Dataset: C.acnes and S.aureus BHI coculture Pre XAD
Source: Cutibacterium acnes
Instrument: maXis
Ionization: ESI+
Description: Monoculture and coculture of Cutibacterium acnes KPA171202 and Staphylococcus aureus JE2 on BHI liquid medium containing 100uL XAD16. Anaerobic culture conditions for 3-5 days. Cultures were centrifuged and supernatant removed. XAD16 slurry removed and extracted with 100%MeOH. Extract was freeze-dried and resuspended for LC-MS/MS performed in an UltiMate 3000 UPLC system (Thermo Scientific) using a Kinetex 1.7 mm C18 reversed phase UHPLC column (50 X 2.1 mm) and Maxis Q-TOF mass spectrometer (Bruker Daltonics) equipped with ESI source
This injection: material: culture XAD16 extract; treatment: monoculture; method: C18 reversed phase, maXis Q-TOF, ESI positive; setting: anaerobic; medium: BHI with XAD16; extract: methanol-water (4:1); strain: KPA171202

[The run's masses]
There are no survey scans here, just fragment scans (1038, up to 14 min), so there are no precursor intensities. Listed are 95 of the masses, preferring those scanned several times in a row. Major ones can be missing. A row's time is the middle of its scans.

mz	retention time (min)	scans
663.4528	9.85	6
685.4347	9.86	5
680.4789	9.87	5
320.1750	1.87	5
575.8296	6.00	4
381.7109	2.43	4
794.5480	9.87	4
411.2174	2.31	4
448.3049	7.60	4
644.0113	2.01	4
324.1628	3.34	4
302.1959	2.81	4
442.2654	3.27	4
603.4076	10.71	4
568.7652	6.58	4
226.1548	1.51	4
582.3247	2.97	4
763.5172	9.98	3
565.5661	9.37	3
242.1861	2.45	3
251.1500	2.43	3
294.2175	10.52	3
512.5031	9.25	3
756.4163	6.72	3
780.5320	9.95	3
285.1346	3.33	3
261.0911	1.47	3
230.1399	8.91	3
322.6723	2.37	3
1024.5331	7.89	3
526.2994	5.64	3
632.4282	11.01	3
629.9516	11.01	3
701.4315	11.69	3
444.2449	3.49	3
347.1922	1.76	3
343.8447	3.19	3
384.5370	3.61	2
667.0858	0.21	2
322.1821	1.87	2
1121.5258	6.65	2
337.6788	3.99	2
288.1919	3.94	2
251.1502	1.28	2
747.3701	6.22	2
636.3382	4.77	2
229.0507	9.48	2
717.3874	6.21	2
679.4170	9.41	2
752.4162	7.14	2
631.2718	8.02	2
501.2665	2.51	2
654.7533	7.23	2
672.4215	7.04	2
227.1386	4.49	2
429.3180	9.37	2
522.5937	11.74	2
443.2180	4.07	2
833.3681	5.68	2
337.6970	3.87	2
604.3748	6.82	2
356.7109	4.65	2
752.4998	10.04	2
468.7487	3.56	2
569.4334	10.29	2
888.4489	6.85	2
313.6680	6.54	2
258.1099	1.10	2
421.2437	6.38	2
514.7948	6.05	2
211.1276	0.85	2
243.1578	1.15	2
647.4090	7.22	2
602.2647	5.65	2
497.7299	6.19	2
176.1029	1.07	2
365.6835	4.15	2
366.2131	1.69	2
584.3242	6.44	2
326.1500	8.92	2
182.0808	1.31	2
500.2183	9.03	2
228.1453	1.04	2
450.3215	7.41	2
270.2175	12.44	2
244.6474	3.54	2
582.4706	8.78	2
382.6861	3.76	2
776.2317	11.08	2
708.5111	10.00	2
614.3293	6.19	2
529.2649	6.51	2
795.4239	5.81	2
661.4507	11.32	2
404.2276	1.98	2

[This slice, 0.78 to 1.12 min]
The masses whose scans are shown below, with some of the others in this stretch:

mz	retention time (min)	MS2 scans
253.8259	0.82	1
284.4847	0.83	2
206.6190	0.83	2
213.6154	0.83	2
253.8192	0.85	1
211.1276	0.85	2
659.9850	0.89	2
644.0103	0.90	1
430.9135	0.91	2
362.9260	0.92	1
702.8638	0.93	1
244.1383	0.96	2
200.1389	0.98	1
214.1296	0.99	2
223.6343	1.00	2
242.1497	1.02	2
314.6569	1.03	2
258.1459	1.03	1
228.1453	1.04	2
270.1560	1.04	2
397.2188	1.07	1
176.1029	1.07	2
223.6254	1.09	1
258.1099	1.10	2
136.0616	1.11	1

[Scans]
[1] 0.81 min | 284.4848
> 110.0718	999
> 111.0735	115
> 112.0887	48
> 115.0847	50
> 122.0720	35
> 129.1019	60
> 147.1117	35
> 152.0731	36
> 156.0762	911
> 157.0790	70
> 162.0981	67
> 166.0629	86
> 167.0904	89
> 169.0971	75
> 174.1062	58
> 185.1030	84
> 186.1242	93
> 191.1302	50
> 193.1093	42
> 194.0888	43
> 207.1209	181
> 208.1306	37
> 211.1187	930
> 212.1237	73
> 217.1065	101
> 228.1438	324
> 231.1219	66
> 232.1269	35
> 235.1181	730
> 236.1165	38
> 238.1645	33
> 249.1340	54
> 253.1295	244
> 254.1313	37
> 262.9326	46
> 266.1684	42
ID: Unknown.

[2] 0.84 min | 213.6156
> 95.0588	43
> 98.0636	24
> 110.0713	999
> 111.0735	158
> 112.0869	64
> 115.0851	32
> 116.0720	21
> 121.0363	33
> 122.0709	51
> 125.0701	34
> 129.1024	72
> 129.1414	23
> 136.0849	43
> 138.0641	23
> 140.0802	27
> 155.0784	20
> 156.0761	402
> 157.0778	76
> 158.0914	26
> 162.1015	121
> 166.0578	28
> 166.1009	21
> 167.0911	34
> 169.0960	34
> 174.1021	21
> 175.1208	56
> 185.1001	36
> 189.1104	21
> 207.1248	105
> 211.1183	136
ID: Unknown.

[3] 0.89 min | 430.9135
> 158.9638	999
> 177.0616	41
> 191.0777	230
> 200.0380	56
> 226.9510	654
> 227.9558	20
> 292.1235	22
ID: Reads as salt cluster ion. Estimated probability 0.95.

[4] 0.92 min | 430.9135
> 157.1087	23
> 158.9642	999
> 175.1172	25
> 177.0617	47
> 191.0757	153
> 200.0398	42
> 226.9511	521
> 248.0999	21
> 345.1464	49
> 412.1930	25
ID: Reads as salt cluster ion. Estimated probability 0.95.

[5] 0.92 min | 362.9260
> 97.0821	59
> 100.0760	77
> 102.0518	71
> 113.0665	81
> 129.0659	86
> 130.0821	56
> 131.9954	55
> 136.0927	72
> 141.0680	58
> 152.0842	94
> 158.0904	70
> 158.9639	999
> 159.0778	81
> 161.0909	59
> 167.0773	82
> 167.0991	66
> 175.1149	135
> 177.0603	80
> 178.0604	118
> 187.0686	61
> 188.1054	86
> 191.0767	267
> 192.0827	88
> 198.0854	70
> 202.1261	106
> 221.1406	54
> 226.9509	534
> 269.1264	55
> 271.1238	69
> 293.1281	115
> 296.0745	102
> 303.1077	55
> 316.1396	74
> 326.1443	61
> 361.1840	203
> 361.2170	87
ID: Reads as salt cluster ion. This scan alone may not settle the call. Estimated probability 0.94.

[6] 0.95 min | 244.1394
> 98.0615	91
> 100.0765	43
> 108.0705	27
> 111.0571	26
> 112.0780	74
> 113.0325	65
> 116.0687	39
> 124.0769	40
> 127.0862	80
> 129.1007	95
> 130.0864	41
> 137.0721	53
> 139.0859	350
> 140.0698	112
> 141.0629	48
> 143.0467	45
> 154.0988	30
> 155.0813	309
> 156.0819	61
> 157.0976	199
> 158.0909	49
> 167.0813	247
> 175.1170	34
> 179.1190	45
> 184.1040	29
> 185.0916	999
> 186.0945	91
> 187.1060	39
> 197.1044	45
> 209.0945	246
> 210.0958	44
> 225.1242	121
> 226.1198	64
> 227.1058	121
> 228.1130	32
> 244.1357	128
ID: Formula candidates: C9H18N5O3+ 0.09. Small ions: 167.0813 C8H11N2O2+, 157.0976 C7H13N2O2+, 155.0813 C7H11N2O2+.

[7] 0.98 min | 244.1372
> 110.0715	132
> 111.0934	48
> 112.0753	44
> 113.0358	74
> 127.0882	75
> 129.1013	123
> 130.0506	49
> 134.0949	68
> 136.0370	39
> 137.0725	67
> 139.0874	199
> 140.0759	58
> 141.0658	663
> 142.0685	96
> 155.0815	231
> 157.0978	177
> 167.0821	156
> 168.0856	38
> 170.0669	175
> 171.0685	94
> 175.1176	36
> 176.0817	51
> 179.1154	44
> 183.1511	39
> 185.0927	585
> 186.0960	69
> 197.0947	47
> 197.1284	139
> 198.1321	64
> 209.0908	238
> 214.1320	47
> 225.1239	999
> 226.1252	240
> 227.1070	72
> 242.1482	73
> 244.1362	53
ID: No annotation.

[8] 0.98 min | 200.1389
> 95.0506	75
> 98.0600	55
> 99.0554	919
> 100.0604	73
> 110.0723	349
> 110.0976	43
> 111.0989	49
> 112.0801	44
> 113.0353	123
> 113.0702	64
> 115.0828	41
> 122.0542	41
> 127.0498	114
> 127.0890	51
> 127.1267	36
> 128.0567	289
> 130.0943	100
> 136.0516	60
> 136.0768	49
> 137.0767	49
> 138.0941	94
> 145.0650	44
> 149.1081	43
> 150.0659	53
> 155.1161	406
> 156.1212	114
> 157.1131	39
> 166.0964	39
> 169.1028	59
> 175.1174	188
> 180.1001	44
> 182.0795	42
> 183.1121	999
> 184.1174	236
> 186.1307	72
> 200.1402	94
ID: Best ion formula, uncertain: C9H18N3O2+. This scan alone may not settle the call. Estimated probability 0.81.
Peak assignments: 98.0600 = C5H8NO+; 99.0554 = C4H7N2O+; 113.0353 = C4H5N2O2+ (C5H13N lost); 113.0702 = C5H9N2O+ (C4H9NO lost); 127.0498 = C5H7N2O2+ (C4H11N lost); 183.1121 = C9H15N2O2+ (NH3 lost); 200.1402 = C9H18N3O2+ precursor

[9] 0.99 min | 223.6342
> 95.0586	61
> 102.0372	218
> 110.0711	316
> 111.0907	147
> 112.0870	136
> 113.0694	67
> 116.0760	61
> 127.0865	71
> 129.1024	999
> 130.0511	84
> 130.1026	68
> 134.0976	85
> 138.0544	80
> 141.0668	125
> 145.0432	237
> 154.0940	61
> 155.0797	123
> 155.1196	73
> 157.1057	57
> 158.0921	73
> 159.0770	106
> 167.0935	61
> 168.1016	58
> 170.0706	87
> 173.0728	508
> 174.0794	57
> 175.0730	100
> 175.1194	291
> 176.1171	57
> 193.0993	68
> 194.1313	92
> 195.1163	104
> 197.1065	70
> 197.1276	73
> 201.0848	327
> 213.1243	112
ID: Unassigned.

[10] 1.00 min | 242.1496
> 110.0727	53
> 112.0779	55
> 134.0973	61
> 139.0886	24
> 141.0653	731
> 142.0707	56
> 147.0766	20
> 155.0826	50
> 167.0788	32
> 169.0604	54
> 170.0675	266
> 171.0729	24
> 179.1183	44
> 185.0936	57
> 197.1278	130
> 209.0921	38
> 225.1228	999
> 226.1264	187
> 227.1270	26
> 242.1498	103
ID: Best ion formula, uncertain: C11H20N3O3+. Estimated probability 0.82.
Peak assignments: 134.0973 = C9H12N+; 141.0653 = C6H9N2O2+; 169.0604 = C7H9N2O3+ (C4H11N lost); 179.1183 = C10H15N2O+ (CH5NO2 lost); 197.1278 = C10H17N2O2+ (CH3NO lost); 225.1228 = C11H17N2O3+ (NH3 lost); 242.1498 = C11H20N3O3+ precursor
Possible structures for C11H19N3O3 [M+H]+ (probability): NCCCCC1NC(=O)C2CC(O)CN2C1=O (in silico), p=0.11; CC(C)CC1NC(=O)C(CCC(N)=O)NC1=O, p=0.08; not listed, p=0.81

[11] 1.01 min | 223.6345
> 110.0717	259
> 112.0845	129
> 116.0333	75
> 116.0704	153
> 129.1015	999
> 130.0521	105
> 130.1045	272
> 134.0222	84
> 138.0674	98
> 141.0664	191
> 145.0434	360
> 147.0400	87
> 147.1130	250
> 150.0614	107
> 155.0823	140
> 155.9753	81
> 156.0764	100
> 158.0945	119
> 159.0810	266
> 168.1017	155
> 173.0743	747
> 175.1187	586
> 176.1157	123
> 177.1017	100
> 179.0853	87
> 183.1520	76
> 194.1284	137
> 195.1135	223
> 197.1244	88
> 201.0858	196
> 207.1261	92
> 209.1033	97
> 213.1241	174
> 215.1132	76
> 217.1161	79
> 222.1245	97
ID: Unknown.

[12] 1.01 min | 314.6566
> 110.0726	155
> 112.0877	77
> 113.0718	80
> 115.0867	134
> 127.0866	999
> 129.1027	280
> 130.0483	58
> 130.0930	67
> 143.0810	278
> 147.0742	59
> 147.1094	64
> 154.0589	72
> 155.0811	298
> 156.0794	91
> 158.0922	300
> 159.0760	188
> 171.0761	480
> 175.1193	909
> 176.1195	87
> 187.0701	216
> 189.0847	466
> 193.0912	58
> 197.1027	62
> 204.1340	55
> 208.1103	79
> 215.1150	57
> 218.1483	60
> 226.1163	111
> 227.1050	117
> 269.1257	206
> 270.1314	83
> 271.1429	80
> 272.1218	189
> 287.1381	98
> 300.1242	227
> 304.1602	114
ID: Unassigned.

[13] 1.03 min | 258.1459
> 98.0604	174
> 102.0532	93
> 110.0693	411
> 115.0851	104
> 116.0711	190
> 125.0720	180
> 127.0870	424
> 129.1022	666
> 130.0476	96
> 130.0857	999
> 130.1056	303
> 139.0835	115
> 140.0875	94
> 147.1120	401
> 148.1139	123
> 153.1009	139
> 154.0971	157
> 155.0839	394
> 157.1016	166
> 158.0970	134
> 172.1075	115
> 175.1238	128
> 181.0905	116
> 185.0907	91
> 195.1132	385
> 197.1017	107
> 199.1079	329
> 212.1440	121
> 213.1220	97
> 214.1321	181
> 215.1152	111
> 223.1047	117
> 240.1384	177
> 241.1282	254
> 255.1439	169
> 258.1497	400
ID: Small ions: 172.1075 C7H14N3O2+, 154.0971 C7H12N3O+, 129.1022 C6H13N2O+, 127.0870 C6H11N2O+, 116.0711 C5H10NO2+, 98.0604 C5H8NO+.

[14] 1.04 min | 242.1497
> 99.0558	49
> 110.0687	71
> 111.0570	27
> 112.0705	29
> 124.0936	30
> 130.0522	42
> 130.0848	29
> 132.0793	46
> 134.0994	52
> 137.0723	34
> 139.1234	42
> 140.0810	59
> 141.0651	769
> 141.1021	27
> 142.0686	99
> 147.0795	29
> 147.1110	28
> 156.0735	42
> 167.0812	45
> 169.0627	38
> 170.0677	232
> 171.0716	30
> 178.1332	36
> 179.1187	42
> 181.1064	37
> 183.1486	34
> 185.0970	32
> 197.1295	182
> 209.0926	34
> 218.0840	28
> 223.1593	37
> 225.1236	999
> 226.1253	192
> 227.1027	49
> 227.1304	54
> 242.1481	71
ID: Best ion formula, uncertain: C11H20N3O3+. Estimated probability 0.82.
Peak assignments: 99.0558 = C4H7N2O+; 139.1234 = C8H15N2+; 140.0810 = C6H10N3O+; 141.0651 = C6H9N2O2+; 167.0812 = C8H11N2O2+ (C3H9NO lost); 170.0677 = C7H10N2O3+•; 179.1187 = C10H15N2O+ (CH5NO2 lost); 225.1236 = C11H17N2O3+ (NH3 lost); 242.1481 = C11H20N3O3+ precursor
Possible structures for C11H19N3O3 [M+H]+ (probability): NCCCCC1NC(=O)C2CC(O)CN2C1=O (in silico), p=0.11; CC(C)CC1NC(=O)C(CCC(N)=O)NC1=O, p=0.08; not listed, p=0.81

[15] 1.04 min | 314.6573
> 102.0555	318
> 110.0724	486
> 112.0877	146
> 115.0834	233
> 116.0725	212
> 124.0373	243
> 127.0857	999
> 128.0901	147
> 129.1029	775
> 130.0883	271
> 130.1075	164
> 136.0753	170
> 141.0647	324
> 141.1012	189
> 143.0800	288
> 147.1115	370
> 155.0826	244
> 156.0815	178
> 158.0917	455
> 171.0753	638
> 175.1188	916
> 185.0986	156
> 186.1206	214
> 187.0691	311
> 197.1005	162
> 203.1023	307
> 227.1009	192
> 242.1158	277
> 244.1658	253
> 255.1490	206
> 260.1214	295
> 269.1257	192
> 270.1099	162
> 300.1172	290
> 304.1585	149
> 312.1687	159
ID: Small ions: 102.0555 C4H8NO2+.

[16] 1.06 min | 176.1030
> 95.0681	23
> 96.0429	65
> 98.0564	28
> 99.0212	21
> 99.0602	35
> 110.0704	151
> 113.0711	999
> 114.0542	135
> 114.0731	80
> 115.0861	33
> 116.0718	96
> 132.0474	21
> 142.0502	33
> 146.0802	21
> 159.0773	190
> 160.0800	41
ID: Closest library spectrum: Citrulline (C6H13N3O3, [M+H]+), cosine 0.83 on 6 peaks; too weak to name it. Formula candidates: C6H14N3O3+ 0.76. The first would be C6H13N3O3 as [M+H]+. Under C6H14N3O3+: fragments: 159.0773 C6H11N2O3+, 114.0542 C5H8NO2+, 113.0711 C5H9N2O+, 110.0704 C5H8N3+. Neutral losses: NH3 to 159.0773.

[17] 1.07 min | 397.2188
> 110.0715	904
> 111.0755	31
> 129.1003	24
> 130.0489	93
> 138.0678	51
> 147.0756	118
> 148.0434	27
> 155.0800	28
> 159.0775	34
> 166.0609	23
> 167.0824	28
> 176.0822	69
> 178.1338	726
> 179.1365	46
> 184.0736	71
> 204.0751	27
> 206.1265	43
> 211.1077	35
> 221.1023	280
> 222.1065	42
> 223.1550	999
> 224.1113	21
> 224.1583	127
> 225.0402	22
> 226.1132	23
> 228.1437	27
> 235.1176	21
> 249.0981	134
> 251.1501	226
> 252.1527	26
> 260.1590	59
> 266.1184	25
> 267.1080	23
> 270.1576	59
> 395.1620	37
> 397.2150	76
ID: Tentatively CC(C)CC(NC(=O)C(N)Cc1cnc[nH]1)C(=O)NC(CCC(N)=O)C(=O)O or a related isomer (C17H28N6O5, [M+H]+). Estimated probability 0.52. Likely class: Polypeptides.
Peak assignments: 110.0715 = C5H8N3+; 147.0756 = C5H11N2O3+; 176.0822 = C9H10N3O+; 178.1338 = C10H16N3+; 221.1023 = C10H13N4O2+; 223.1550 = C11H19N4O+; 249.0981 = C11H13N4O3+; 251.1501 = C12H19N4O2+; 397.2150 = C17H29N6O5+ precursor
Possible structures for C17H28N6O5 [M+H]+ (probability): CC(C)CC(NC(=O)C(N)Cc1cnc[nH]1)C(=O)NC(CCC(N)=O)C(=O)O, p=0.10; CCC(C)C(NC(=O)C(N)Cc1cnc[nH]1)C(=O)NC(CCC(N)=O)C(=O)O, p=0.04; not listed, p=0.86

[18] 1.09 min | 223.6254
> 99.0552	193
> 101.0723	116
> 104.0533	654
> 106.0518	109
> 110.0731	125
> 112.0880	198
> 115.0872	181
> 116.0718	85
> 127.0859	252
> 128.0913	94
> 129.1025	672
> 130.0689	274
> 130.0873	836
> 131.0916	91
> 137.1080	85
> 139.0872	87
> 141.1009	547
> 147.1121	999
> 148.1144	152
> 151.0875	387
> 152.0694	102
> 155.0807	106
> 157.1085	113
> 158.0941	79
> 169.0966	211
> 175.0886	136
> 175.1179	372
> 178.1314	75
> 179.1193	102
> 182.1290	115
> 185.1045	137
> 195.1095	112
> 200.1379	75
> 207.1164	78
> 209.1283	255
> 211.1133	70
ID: No confident match or formula.

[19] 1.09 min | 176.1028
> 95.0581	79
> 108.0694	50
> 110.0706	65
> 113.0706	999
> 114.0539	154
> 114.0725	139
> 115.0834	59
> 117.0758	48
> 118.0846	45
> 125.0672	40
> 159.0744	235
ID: Tentatively Citrulline, NC(=O)NCCCC(N)C(=O)O (C6H13N3O3, [M+H]+). This spectrum alone may not be enough to confirm it. Estimated probability 0.62.
Peak assignments: 110.0706 = C5H8N3+; 113.0706 = C5H9N2O+ (CH5NO2 lost)
Possible structures for C6H13N3O3 [M+H]+ (probability): Citrulline, NC(=O)NCCCC(N)C(=O)O, p=0.62; not listed, p=0.38

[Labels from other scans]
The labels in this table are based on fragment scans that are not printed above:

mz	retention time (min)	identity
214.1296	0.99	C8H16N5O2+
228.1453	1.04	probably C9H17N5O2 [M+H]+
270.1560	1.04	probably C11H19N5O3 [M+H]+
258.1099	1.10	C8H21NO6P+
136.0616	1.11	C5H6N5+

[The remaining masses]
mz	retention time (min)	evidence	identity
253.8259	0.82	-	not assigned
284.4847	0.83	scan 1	not assigned
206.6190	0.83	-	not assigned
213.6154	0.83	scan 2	not assigned
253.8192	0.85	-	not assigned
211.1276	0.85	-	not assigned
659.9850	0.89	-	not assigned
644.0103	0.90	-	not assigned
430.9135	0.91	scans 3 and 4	probably a salt cluster ion
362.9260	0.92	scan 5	probably a salt cluster ion
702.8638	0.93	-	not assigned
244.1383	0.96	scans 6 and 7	not assigned
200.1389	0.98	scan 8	tentatively C9H18N3O2+
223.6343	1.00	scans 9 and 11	not assigned
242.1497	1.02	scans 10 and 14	tentatively C11H20N3O3+
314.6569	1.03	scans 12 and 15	not assigned
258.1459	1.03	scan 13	not assigned
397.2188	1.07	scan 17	tentatively CC(C)CC(NC(=O)C(N)Cc1cnc[nH]1)C(=O)NC(CCC(N)=O)C(=O)O or an isomer, C17H28N6O5 [M+H]+
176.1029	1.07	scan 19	tentatively Citrulline, C6H13N3O3 [M+H]+
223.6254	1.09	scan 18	not assigned